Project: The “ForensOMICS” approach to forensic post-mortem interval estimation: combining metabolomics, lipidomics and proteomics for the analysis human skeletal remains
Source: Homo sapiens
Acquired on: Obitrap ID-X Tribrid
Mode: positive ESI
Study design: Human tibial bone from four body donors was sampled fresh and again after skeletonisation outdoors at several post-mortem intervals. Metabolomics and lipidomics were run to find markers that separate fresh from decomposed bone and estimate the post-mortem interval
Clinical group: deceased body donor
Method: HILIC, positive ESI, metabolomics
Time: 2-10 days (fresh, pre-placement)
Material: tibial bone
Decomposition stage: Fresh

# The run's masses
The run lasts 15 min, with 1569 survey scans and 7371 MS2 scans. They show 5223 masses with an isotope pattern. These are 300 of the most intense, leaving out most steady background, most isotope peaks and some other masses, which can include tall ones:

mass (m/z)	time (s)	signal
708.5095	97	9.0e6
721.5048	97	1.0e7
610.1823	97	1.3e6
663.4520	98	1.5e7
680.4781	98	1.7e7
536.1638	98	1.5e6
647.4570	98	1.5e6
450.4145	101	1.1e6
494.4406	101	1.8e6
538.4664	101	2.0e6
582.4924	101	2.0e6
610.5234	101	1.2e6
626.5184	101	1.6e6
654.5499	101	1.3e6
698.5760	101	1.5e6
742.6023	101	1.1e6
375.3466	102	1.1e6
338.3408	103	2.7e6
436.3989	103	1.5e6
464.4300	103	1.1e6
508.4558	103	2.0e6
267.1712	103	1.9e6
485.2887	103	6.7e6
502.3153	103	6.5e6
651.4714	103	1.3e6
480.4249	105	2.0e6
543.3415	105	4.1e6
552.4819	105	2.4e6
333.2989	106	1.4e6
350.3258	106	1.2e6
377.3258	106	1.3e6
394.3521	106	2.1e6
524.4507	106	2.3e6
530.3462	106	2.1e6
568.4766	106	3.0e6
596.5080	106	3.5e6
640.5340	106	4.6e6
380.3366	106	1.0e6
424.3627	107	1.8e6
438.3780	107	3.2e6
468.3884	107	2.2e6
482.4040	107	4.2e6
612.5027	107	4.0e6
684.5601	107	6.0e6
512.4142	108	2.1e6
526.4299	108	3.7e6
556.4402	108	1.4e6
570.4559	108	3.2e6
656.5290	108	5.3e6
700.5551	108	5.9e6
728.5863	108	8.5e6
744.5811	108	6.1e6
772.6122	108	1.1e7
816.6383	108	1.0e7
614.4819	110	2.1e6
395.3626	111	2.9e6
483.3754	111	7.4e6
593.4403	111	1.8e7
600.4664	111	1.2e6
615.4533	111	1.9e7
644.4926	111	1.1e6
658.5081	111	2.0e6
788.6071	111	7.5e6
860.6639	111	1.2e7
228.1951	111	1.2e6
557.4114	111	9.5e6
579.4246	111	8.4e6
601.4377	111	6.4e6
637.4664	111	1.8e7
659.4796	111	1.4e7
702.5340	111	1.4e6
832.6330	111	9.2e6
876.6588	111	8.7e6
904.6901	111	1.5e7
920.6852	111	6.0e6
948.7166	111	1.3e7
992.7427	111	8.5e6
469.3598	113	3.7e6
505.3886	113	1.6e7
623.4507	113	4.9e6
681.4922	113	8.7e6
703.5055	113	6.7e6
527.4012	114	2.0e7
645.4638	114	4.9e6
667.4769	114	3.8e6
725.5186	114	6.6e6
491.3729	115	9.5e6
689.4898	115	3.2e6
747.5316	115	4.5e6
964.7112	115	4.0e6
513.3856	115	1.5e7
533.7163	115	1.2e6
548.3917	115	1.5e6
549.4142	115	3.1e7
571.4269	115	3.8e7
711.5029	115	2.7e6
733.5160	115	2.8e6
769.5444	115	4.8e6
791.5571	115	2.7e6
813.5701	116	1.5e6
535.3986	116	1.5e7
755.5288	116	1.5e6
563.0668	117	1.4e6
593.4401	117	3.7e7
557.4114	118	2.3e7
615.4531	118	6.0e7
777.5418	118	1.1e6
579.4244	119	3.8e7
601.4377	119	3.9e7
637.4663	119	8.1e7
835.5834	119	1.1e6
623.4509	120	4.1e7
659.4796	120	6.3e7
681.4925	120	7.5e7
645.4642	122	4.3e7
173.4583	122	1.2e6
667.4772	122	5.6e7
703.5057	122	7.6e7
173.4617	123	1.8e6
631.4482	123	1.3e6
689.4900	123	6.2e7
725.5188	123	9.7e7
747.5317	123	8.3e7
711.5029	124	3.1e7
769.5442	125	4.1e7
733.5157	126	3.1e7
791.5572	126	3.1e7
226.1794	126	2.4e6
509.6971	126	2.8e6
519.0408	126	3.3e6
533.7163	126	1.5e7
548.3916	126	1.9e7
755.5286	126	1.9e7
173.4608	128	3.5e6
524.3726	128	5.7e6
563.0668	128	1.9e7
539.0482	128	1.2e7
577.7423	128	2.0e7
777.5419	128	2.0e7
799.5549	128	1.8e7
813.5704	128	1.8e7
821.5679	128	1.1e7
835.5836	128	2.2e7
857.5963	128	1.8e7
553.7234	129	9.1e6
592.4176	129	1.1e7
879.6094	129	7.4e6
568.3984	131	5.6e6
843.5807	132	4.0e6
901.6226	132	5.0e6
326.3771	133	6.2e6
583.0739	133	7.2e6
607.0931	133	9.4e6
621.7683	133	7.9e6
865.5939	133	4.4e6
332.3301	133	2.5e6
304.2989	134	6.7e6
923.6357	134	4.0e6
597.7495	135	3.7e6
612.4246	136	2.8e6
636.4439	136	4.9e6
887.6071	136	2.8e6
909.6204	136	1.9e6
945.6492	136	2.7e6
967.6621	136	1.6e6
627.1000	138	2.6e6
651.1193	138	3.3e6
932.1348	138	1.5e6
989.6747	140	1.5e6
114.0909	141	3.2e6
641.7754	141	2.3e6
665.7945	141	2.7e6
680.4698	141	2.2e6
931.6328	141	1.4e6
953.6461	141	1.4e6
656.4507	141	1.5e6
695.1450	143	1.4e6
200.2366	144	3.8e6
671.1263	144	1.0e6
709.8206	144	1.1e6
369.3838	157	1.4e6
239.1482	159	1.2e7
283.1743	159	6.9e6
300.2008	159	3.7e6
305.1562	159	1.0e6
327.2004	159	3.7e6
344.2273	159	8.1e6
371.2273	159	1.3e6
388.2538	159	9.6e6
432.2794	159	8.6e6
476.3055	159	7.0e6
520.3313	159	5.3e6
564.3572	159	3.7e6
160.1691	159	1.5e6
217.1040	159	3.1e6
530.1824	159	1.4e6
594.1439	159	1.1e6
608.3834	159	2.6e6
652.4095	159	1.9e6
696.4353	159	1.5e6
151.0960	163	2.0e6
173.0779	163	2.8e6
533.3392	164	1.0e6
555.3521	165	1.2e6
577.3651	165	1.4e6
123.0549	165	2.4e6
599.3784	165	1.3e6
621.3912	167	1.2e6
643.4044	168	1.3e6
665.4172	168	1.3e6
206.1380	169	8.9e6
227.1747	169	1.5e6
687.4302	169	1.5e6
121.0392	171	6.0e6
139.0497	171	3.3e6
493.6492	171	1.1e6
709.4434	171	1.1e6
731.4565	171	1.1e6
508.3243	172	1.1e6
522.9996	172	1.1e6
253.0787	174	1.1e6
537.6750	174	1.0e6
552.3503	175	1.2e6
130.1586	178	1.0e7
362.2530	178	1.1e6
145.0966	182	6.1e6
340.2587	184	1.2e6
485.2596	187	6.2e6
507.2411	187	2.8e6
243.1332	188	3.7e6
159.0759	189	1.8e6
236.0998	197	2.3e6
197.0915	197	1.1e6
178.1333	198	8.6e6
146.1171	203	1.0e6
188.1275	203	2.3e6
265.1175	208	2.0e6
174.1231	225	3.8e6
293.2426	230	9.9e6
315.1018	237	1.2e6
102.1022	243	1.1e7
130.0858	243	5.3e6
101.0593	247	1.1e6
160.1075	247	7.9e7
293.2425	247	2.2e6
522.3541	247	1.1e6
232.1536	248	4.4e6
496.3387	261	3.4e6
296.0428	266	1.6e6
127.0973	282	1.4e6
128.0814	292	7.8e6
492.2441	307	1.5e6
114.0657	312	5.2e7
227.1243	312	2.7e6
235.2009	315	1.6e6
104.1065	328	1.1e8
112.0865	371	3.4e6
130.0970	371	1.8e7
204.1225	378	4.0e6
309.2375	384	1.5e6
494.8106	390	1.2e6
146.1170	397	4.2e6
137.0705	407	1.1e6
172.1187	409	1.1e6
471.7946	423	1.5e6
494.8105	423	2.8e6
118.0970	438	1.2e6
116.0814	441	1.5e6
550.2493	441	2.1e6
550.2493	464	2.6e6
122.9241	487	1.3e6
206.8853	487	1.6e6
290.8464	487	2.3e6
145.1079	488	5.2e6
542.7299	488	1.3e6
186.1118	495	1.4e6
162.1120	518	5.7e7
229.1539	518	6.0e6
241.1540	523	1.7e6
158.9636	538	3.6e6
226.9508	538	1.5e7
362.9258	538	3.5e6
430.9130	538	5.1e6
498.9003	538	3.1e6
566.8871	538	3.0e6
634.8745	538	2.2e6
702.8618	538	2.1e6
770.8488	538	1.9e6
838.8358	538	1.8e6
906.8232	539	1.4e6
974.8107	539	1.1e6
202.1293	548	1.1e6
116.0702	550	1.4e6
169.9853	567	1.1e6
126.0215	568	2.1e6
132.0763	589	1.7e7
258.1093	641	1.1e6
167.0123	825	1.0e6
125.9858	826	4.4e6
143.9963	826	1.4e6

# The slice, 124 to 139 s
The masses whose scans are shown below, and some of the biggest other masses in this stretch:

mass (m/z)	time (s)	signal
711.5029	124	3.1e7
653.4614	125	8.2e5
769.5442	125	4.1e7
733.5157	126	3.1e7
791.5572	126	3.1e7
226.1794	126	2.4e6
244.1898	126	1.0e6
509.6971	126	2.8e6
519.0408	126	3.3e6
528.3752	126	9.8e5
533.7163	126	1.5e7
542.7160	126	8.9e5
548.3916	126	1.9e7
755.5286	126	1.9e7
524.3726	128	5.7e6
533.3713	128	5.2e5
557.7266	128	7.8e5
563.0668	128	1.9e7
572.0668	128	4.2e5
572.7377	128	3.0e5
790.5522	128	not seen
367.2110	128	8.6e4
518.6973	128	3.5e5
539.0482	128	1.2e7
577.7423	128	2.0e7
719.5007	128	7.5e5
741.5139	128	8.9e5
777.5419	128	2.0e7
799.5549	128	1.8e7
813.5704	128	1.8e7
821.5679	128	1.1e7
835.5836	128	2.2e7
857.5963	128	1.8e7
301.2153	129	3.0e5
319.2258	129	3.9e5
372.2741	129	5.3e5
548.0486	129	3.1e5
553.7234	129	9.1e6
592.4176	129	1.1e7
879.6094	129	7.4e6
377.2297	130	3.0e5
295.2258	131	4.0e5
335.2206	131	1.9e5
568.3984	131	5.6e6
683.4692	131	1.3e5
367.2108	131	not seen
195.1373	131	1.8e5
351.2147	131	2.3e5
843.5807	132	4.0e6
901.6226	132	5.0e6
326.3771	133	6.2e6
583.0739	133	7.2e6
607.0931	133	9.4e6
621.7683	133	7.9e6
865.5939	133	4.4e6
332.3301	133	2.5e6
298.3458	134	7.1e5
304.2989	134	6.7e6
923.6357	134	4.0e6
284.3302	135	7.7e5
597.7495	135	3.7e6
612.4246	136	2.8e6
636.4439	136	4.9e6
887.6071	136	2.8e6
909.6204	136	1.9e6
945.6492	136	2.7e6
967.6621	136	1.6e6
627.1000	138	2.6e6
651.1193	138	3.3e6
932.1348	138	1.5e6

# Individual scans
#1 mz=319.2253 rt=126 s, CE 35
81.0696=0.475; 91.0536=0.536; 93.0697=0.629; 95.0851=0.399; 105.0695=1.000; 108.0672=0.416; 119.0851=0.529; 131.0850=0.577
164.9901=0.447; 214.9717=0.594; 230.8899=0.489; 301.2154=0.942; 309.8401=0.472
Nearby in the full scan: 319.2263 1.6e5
Composition C20H31O3+; not identified further.
Annotated peaks: m/z 301.2154 C20H29O2+ loss of H2O | m/z 131.0850 C10H11+ | m/z 119.0851 C9H11+ | m/z 105.0695 C8H9+ | m/z 95.0851 C7H11+ | m/z 93.0697 C7H9+ | m/z 91.0536 C7H7+ | m/z 81.0696 C6H9+

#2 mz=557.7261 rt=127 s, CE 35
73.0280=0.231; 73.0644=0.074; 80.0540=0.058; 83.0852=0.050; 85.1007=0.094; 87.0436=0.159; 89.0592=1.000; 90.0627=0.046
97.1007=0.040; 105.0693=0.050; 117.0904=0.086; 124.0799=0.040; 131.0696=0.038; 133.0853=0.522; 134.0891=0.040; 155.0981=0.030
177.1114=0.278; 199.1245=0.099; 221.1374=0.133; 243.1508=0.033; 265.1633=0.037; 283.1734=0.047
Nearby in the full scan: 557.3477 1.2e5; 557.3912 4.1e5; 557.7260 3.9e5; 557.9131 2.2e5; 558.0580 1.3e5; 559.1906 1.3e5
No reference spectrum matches. Formula: undetermined. The spectrum may be mixed.

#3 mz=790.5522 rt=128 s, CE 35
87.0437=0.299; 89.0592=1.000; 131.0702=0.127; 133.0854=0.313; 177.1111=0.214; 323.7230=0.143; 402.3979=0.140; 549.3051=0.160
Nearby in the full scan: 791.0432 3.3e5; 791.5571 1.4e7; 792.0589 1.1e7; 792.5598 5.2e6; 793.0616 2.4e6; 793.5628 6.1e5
Ion formula probably C38H80NO15+. This scan alone may not settle the call.
Structure candidates for C38H76O15 [M+NH4]+, most likely first: 0.39 CCCCCCCCCCCC(=O)OCCOCCOCCOCCOCCOCCOCCOCCOCCOCCOCCOCCOCCO | 0.61 other
Annotated peaks: m/z 177.1111 C8H17O4+ | m/z 133.0854 C6H13O3+ | m/z 131.0702 C6H11O3+ | m/z 89.0592 C4H9O2+ | m/z 87.0437 C4H7O2+

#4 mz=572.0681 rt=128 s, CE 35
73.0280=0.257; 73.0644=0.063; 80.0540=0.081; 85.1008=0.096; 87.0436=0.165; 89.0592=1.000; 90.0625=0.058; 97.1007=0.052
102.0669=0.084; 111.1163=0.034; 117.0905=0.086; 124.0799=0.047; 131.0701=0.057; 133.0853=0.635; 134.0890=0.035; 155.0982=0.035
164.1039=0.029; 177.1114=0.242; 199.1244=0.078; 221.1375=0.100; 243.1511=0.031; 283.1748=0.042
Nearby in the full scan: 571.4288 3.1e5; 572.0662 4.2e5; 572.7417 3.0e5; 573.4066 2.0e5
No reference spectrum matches. Formula: undetermined.

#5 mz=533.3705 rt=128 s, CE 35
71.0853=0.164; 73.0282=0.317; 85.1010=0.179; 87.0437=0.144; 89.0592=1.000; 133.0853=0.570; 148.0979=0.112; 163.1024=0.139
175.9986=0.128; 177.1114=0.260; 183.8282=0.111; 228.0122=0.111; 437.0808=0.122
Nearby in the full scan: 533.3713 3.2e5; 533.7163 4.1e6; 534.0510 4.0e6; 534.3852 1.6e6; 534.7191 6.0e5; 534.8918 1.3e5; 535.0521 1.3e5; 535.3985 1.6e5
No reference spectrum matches. Formula: undetermined. The spectrum may be mixed.

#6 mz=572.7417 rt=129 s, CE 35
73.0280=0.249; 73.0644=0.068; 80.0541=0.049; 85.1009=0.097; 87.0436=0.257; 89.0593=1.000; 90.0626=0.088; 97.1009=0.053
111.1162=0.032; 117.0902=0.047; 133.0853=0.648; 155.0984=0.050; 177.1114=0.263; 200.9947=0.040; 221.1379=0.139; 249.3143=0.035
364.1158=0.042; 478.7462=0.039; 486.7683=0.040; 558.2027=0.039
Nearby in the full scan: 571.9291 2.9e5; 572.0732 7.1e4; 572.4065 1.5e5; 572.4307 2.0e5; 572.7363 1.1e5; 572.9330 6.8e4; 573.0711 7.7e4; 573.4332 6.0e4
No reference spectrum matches. Formula: undetermined. The spectrum may be mixed.

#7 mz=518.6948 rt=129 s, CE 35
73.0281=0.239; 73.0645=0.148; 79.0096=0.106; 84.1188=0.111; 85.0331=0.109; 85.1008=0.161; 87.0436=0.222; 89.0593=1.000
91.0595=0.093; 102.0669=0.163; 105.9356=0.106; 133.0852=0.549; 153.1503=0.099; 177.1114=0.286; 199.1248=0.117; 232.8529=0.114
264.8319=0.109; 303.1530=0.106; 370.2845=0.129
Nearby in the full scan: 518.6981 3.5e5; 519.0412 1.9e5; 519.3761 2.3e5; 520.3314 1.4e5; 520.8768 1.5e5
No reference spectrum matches. Formula: undetermined.

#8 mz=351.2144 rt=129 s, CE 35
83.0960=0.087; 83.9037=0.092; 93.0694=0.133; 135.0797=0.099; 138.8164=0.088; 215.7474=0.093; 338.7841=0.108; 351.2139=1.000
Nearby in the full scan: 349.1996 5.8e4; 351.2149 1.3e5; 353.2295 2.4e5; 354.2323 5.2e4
Ion formula probably C20H31O5+. This scan alone may not settle the call.

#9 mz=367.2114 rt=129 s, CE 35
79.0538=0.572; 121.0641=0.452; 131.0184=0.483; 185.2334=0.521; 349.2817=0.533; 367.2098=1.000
Ion formula probably C20H31O6+. This scan alone may not settle the call.

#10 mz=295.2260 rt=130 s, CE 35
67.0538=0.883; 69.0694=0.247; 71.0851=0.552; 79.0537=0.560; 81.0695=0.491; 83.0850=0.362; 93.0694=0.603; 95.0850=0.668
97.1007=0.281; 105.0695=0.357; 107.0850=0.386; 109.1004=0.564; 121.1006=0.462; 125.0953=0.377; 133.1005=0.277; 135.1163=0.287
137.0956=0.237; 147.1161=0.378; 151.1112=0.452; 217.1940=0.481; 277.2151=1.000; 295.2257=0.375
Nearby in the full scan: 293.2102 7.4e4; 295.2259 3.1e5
Composition C18H31O3+; not identified further.
Annotated peaks: m/z 295.2257 precursor | m/z 277.2151 C18H29O2+ loss of H2O | m/z 217.1940 C16H25+ loss of C2H6O3 | m/z 151.1112 C10H15O+ | m/z 147.1161 C11H15+ | m/z 137.0956 C9H13O+ | m/z 135.1163 C10H15+ | m/z 133.1005 C10H13+ | m/z 125.0953 C8H13O+ | m/z 121.1006 C9H13+ | m/z 109.1004 C8H13+ | m/z 107.0850 C8H11+ | m/z 105.0695 C8H9+ | m/z 97.1007 C7H13+ | m/z 95.0850 C7H11+ | m/z 93.0694 C7H9+ | m/z 83.0850 C6H11+ | m/z 81.0695 C6H9+ | m/z 79.0537 C6H7+ | m/z 71.0851 C5H11+ | m/z 69.0694 C5H9+ | m/z 67.0538 C5H7+

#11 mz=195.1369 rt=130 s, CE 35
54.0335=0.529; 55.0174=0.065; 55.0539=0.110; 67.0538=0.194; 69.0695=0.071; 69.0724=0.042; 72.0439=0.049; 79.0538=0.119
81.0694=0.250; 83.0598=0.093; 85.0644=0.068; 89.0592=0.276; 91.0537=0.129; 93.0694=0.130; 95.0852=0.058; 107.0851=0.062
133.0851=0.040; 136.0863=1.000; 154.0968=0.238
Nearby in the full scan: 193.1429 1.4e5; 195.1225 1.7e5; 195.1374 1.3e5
Ion C12H19O2+, likely [M+H]+ of C12H18O2; structure open. Some main peaks are unassigned, so the spectrum may be mixed. The spectrum may be mixed.

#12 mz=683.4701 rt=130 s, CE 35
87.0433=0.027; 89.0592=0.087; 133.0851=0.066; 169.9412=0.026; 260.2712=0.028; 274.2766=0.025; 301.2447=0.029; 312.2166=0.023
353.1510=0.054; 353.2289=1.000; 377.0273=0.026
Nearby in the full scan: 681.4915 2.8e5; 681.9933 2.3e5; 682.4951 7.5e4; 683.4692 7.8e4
Ion formula probably C36H68NaO10+.
Annotated peaks: m/z 353.2289 C18H34NaO5+

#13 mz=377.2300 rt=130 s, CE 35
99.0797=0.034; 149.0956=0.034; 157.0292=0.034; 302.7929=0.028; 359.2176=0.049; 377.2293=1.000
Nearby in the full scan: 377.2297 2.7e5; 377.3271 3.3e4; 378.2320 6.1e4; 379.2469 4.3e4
Ion formula probably C20H34NaO5+. Another ion of the same compound would help confirm this.
Annotated peaks: m/z 377.2293 precursor | m/z 359.2176 C20H32NaO4+ loss of H2O | m/z 149.0956 C10H13O+ | m/z 99.0797 C6H11O+

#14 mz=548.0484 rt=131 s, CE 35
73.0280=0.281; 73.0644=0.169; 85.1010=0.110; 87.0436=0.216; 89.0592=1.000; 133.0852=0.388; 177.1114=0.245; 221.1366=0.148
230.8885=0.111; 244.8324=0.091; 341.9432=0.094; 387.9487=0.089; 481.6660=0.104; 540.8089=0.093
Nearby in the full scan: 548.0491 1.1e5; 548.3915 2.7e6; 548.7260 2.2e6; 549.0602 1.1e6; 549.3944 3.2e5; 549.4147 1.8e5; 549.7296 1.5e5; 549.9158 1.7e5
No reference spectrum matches. Formula: undetermined. The spectrum may be mixed.

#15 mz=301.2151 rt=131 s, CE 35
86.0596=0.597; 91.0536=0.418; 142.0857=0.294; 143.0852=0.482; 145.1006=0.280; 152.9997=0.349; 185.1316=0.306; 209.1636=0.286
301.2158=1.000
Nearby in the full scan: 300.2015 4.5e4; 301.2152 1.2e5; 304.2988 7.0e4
Comes out with scan 1, whose fragments include this mass, so it may be a piece formed before the scan. Without that clue: Ion C20H29O2+, likely [M+H]+ of C20H28O2; structure open.

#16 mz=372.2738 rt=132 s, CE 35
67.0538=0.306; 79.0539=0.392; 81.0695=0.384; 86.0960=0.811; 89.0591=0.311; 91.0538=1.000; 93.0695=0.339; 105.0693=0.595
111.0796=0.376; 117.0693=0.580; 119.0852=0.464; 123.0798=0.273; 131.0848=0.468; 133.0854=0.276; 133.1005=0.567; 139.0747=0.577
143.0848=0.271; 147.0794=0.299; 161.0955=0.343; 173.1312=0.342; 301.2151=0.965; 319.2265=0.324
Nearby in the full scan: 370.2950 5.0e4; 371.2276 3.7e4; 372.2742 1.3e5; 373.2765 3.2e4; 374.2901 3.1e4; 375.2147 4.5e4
Composition C20H38NO5+; not identified further.
Annotated peaks: m/z 301.2151 C20H29O2+ | m/z 173.1312 C13H17+ | m/z 161.0955 C11H13O+ | m/z 147.0794 C10H11O+ | m/z 143.0848 C11H11+ | m/z 139.0747 C8H11O2+ | m/z 133.1005 C10H13+ | m/z 131.0848 C10H11+ | m/z 123.0798 C8H11O+ | m/z 119.0852 C9H11+ | m/z 117.0693 C9H9+ | m/z 111.0796 C7H11O+ | m/z 105.0693 C8H9+ | m/z 93.0695 C7H9+ | m/z 91.0538 C7H7+ | m/z 81.0695 C6H9+ | m/z 79.0539 C6H7+ | m/z 67.0538 C5H7+

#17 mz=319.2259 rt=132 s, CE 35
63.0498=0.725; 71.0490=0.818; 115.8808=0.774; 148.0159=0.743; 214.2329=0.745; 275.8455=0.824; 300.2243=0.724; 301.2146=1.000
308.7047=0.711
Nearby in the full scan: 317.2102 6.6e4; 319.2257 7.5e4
Comes out with scan 16, and the two masses fit one molecule, C20H34O5, as [M+NH4]+ there and [M+H-2H2O]+ here. The ion is then C20H31O3+.

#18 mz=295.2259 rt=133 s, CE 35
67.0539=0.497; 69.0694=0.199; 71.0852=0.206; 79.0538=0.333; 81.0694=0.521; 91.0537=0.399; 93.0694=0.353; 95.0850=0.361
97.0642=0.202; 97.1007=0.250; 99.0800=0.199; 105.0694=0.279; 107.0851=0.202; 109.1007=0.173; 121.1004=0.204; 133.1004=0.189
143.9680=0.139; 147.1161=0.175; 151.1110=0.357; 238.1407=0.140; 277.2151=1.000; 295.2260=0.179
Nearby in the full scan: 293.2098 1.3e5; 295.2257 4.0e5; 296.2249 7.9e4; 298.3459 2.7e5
Composition C18H31O3+; not identified further. Class: Fatty Acyls.
Annotated peaks: m/z 295.2260 precursor | m/z 277.2151 C18H29O2+ loss of H2O | m/z 151.1110 C10H15O+ | m/z 147.1161 C11H15+ | m/z 133.1004 C10H13+ | m/z 121.1004 C9H13+ | m/z 109.1007 C8H13+ | m/z 107.0851 C8H11+ | m/z 105.0694 C8H9+ | m/z 99.0800 C6H11O+ | m/z 97.1007 C7H13+ | m/z 97.0642 C6H9O+ | m/z 95.0850 C7H11+ | m/z 93.0694 C7H9+ | m/z 91.0537 C7H7+ | m/z 81.0694 C6H9+ | m/z 79.0538 C6H7+ | m/z 71.0852 C5H11+ | m/z 69.0694 C5H9+ | m/z 67.0539 C5H7+

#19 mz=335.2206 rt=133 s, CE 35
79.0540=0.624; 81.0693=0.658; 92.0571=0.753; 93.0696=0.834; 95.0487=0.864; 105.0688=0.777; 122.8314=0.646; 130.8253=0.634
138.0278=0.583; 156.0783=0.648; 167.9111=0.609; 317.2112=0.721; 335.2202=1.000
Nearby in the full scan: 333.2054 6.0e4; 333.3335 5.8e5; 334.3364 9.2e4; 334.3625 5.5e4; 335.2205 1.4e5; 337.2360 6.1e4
Composition C20H31O4+; not identified further.
Annotated peaks: m/z 335.2202 precursor | m/z 105.0688 C8H9+ | m/z 95.0487 C6H7O+ | m/z 93.0696 C7H9+ | m/z 81.0693 C6H9+ | m/z 79.0540 C6H7+

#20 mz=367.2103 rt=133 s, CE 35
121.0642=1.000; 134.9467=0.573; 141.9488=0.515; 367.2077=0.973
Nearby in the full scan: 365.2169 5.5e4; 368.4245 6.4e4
Ion formula probably C20H31O6+.

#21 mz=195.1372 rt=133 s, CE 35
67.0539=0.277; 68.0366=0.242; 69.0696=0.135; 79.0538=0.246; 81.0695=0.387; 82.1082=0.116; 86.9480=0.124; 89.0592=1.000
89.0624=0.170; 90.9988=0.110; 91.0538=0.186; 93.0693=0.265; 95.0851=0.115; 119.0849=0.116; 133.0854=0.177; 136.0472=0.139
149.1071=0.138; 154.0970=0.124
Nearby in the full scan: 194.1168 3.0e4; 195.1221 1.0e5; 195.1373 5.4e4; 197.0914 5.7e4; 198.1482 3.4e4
Composition C12H19O2+; not identified further.
Annotated peaks: m/z 119.0849 C9H11+ loss of C3H8O2 | m/z 95.0851 C7H11+ | m/z 93.0693 C7H9+ | m/z 91.0538 C7H7+ | m/z 81.0695 C6H9+ | m/z 79.0538 C6H7+ | m/z 69.0696 C5H9+ | m/z 67.0539 C5H7+

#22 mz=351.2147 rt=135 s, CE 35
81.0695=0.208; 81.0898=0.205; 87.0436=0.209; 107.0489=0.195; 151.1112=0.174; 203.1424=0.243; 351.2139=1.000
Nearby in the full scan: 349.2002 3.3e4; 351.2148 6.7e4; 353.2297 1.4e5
Ion formula probably C20H31O5+.
Annotated peaks: m/z 351.2139 precursor | m/z 203.1424 C14H19O+ | m/z 151.1112 C10H15O+ | m/z 107.0489 C7H7O+ | m/z 87.0436 C4H7O2+ | m/z 81.0695 C6H9+

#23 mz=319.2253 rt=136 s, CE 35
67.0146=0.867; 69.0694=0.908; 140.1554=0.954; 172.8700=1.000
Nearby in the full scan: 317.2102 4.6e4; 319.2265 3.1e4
Comes out with scan 16, and together they fit one molecule, C20H34O5, as [M+NH4]+ there and [M+H-2H2O]+ here. That would make the ion C20H31O3+.

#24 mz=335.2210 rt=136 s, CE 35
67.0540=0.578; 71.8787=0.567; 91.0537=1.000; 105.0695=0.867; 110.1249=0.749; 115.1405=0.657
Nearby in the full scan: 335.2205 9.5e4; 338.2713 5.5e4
Ion formula probably C20H31O4+.
Structure candidates for C20H30O4 [M+H]+, most likely first: 0.20 Kamebanin, C=C1C(=O)C23C(O)CC4C(C)(C)CCC(O)C4(C)C2CCC1C3O | 0.80 other
Annotated peaks: m/z 105.0695 C8H9+ | m/z 91.0537 C7H7+ | m/z 67.0540 C5H7+

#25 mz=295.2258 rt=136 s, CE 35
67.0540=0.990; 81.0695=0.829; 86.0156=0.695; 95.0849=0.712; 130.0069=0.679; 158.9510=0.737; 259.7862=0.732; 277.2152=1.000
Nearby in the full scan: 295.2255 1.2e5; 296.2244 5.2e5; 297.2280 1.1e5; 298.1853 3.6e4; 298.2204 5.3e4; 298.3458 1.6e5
Composition C18H31O3+; not identified further.
Annotated peaks: m/z 277.2152 C18H29O2+ loss of H2O | m/z 95.0849 C7H11+ | m/z 81.0695 C6H9+ | m/z 67.0540 C5H7+

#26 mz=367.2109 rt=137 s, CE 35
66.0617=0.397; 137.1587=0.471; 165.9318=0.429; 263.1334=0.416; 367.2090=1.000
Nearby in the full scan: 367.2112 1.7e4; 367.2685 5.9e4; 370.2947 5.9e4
Ion formula probably C20H31O6+. This scan alone may not settle the call. Some main peaks are unassigned, so the spectrum may be mixed. The spectrum may be mixed.

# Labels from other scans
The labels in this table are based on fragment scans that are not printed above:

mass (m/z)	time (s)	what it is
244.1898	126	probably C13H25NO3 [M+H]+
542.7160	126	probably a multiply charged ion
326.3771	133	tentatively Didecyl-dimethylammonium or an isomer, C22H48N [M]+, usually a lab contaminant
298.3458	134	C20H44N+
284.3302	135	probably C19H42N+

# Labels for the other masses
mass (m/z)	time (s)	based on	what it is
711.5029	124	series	probably a PEG-type polymer or detergent, one of a series with steps of C2H4O
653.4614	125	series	probably a PEG-type polymer or detergent, one of a series with steps of C2H4O
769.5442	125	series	probably a PEG-type polymer or detergent, one of a series with steps of C2H4O
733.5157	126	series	probably a PEG-type polymer or detergent, one of a series with steps of C2H4O
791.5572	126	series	probably a PEG-type polymer or detergent, one of a series with steps of C2H4O
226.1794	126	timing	probably [M+H-H2O]+ of the molecule that gives 244.1898 (C13H25NO3)
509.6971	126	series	probably a PEG-type polymer or detergent, one of a series with steps of C2H4O
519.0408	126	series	probably a PEG-type polymer or detergent, one of a series with steps of C2H4O
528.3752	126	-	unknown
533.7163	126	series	probably a PEG-type polymer or detergent, one of a series with steps of C2H4O
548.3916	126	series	probably a PEG-type polymer or detergent, one of a series with steps of C2H4O
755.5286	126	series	probably a PEG-type polymer or detergent, one of a series with steps of C2H4O
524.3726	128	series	probably a PEG-type polymer or detergent, one of a series with steps of C2H4O
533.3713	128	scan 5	unknown
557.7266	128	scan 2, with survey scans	probably an isotope peak of 557.3909
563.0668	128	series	probably a PEG-type polymer or detergent, one of a series with steps of C2H4O
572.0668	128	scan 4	unknown
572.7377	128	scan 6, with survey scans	probably an isotope peak of 572.0668
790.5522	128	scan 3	tentatively C38H80NO15+ (not in the survey scan, so doubtful)
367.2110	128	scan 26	tentatively C20H31O6+ (the spectrum may be mixed)
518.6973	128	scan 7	unknown
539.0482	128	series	probably a PEG-type polymer or detergent, one of a series with steps of C2H4O
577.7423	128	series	probably a PEG-type polymer or detergent, one of a series with steps of C2H4O
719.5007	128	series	probably a PEG-type polymer or detergent, one of a series with steps of C2H4O
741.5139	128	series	probably a PEG-type polymer or detergent, one of a series with steps of C2H4O
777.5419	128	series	probably a PEG-type polymer or detergent, one of a series with steps of C2H4O
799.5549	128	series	probably a PEG-type polymer or detergent, one of a series with steps of C2H4O
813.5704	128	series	probably a PEG-type polymer or detergent, one of a series with steps of C2H4O
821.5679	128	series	probably a PEG-type polymer or detergent, one of a series with steps of C2H4O
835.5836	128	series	probably a PEG-type polymer or detergent, one of a series with steps of C2H4O
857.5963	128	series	probably a PEG-type polymer or detergent, one of a series with steps of C2H4O
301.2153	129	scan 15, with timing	C20H29O2+, probably an in-source fragment of the molecule that gives 372.2741 (C20H34O5)
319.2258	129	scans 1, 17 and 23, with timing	probably [M+H-2H2O]+ of the molecule that gives 372.2741 (C20H34O5)
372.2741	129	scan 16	C20H38NO5+, which with 377.2297, 319.2258 and 301.2153 fits [M+NH4]+ of C20H34O5
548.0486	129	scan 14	unknown
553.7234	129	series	probably a PEG-type polymer or detergent, one of a series with steps of C2H4O
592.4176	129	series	probably a PEG-type polymer or detergent, one of a series with steps of C2H4O
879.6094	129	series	probably a PEG-type polymer or detergent, one of a series with steps of C2H4O
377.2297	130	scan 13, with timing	probably [M+Na]+ of the molecule that gives 372.2741 (C20H34O5)
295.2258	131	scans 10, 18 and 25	C18H31O3+
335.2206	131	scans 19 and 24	C20H31O4+
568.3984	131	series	probably a PEG-type polymer or detergent, one of a series with steps of C2H4O
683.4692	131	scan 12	tentatively C36H68NaO10+
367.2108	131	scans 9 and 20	tentatively C20H31O6+ (not in the survey scan, so doubtful)
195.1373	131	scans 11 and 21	probably C12H18O2 [M+H]+ (the spectrum may be mixed)
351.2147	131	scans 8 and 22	tentatively C20H31O5+
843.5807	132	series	probably a PEG-type polymer or detergent, one of a series with steps of C2H4O
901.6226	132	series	probably a PEG-type polymer or detergent, one of a series with steps of C2H4O
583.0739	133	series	probably a PEG-type polymer or detergent, one of a series with steps of C2H4O
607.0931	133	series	probably a PEG-type polymer or detergent, one of a series with steps of C2H4O
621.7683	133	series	probably a PEG-type polymer or detergent, one of a series with steps of C2H4O
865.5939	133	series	probably a PEG-type polymer or detergent, one of a series with steps of C2H4O
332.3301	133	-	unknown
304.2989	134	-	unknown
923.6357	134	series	probably a PEG-type polymer or detergent, one of a series with steps of C2H4O
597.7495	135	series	probably a PEG-type polymer or detergent, one of a series with steps of C2H4O
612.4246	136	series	probably a PEG-type polymer or detergent, one of a series with steps of C2H4O
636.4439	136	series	probably a PEG-type polymer or detergent, one of a series with steps of C2H4O
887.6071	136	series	probably a PEG-type polymer or detergent, one of a series with steps of C2H4O
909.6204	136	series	probably a PEG-type polymer or detergent, one of a series with steps of C2H4O
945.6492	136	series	probably a PEG-type polymer or detergent, one of a series with steps of C2H4O
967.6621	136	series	probably a PEG-type polymer or detergent, one of a series with steps of C2H4O
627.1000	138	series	probably a PEG-type polymer or detergent, one of a series with steps of C2H4O
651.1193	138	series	probably a PEG-type polymer or detergent, one of a series with steps of C2H4O
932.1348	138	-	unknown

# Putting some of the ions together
- At 126 s, 2 masses probably come from one molecule, C13H25NO3: 244.1898 [M+H]+ and 226.1794 [M+H-H2O]+.
- At 129 s, 4 masses probably come from one molecule, C20H34O5: 372.2741 [M+NH4]+, 377.2297 [M+Na]+, 319.2258 [M+H-2H2O]+ and 301.2153 fragment.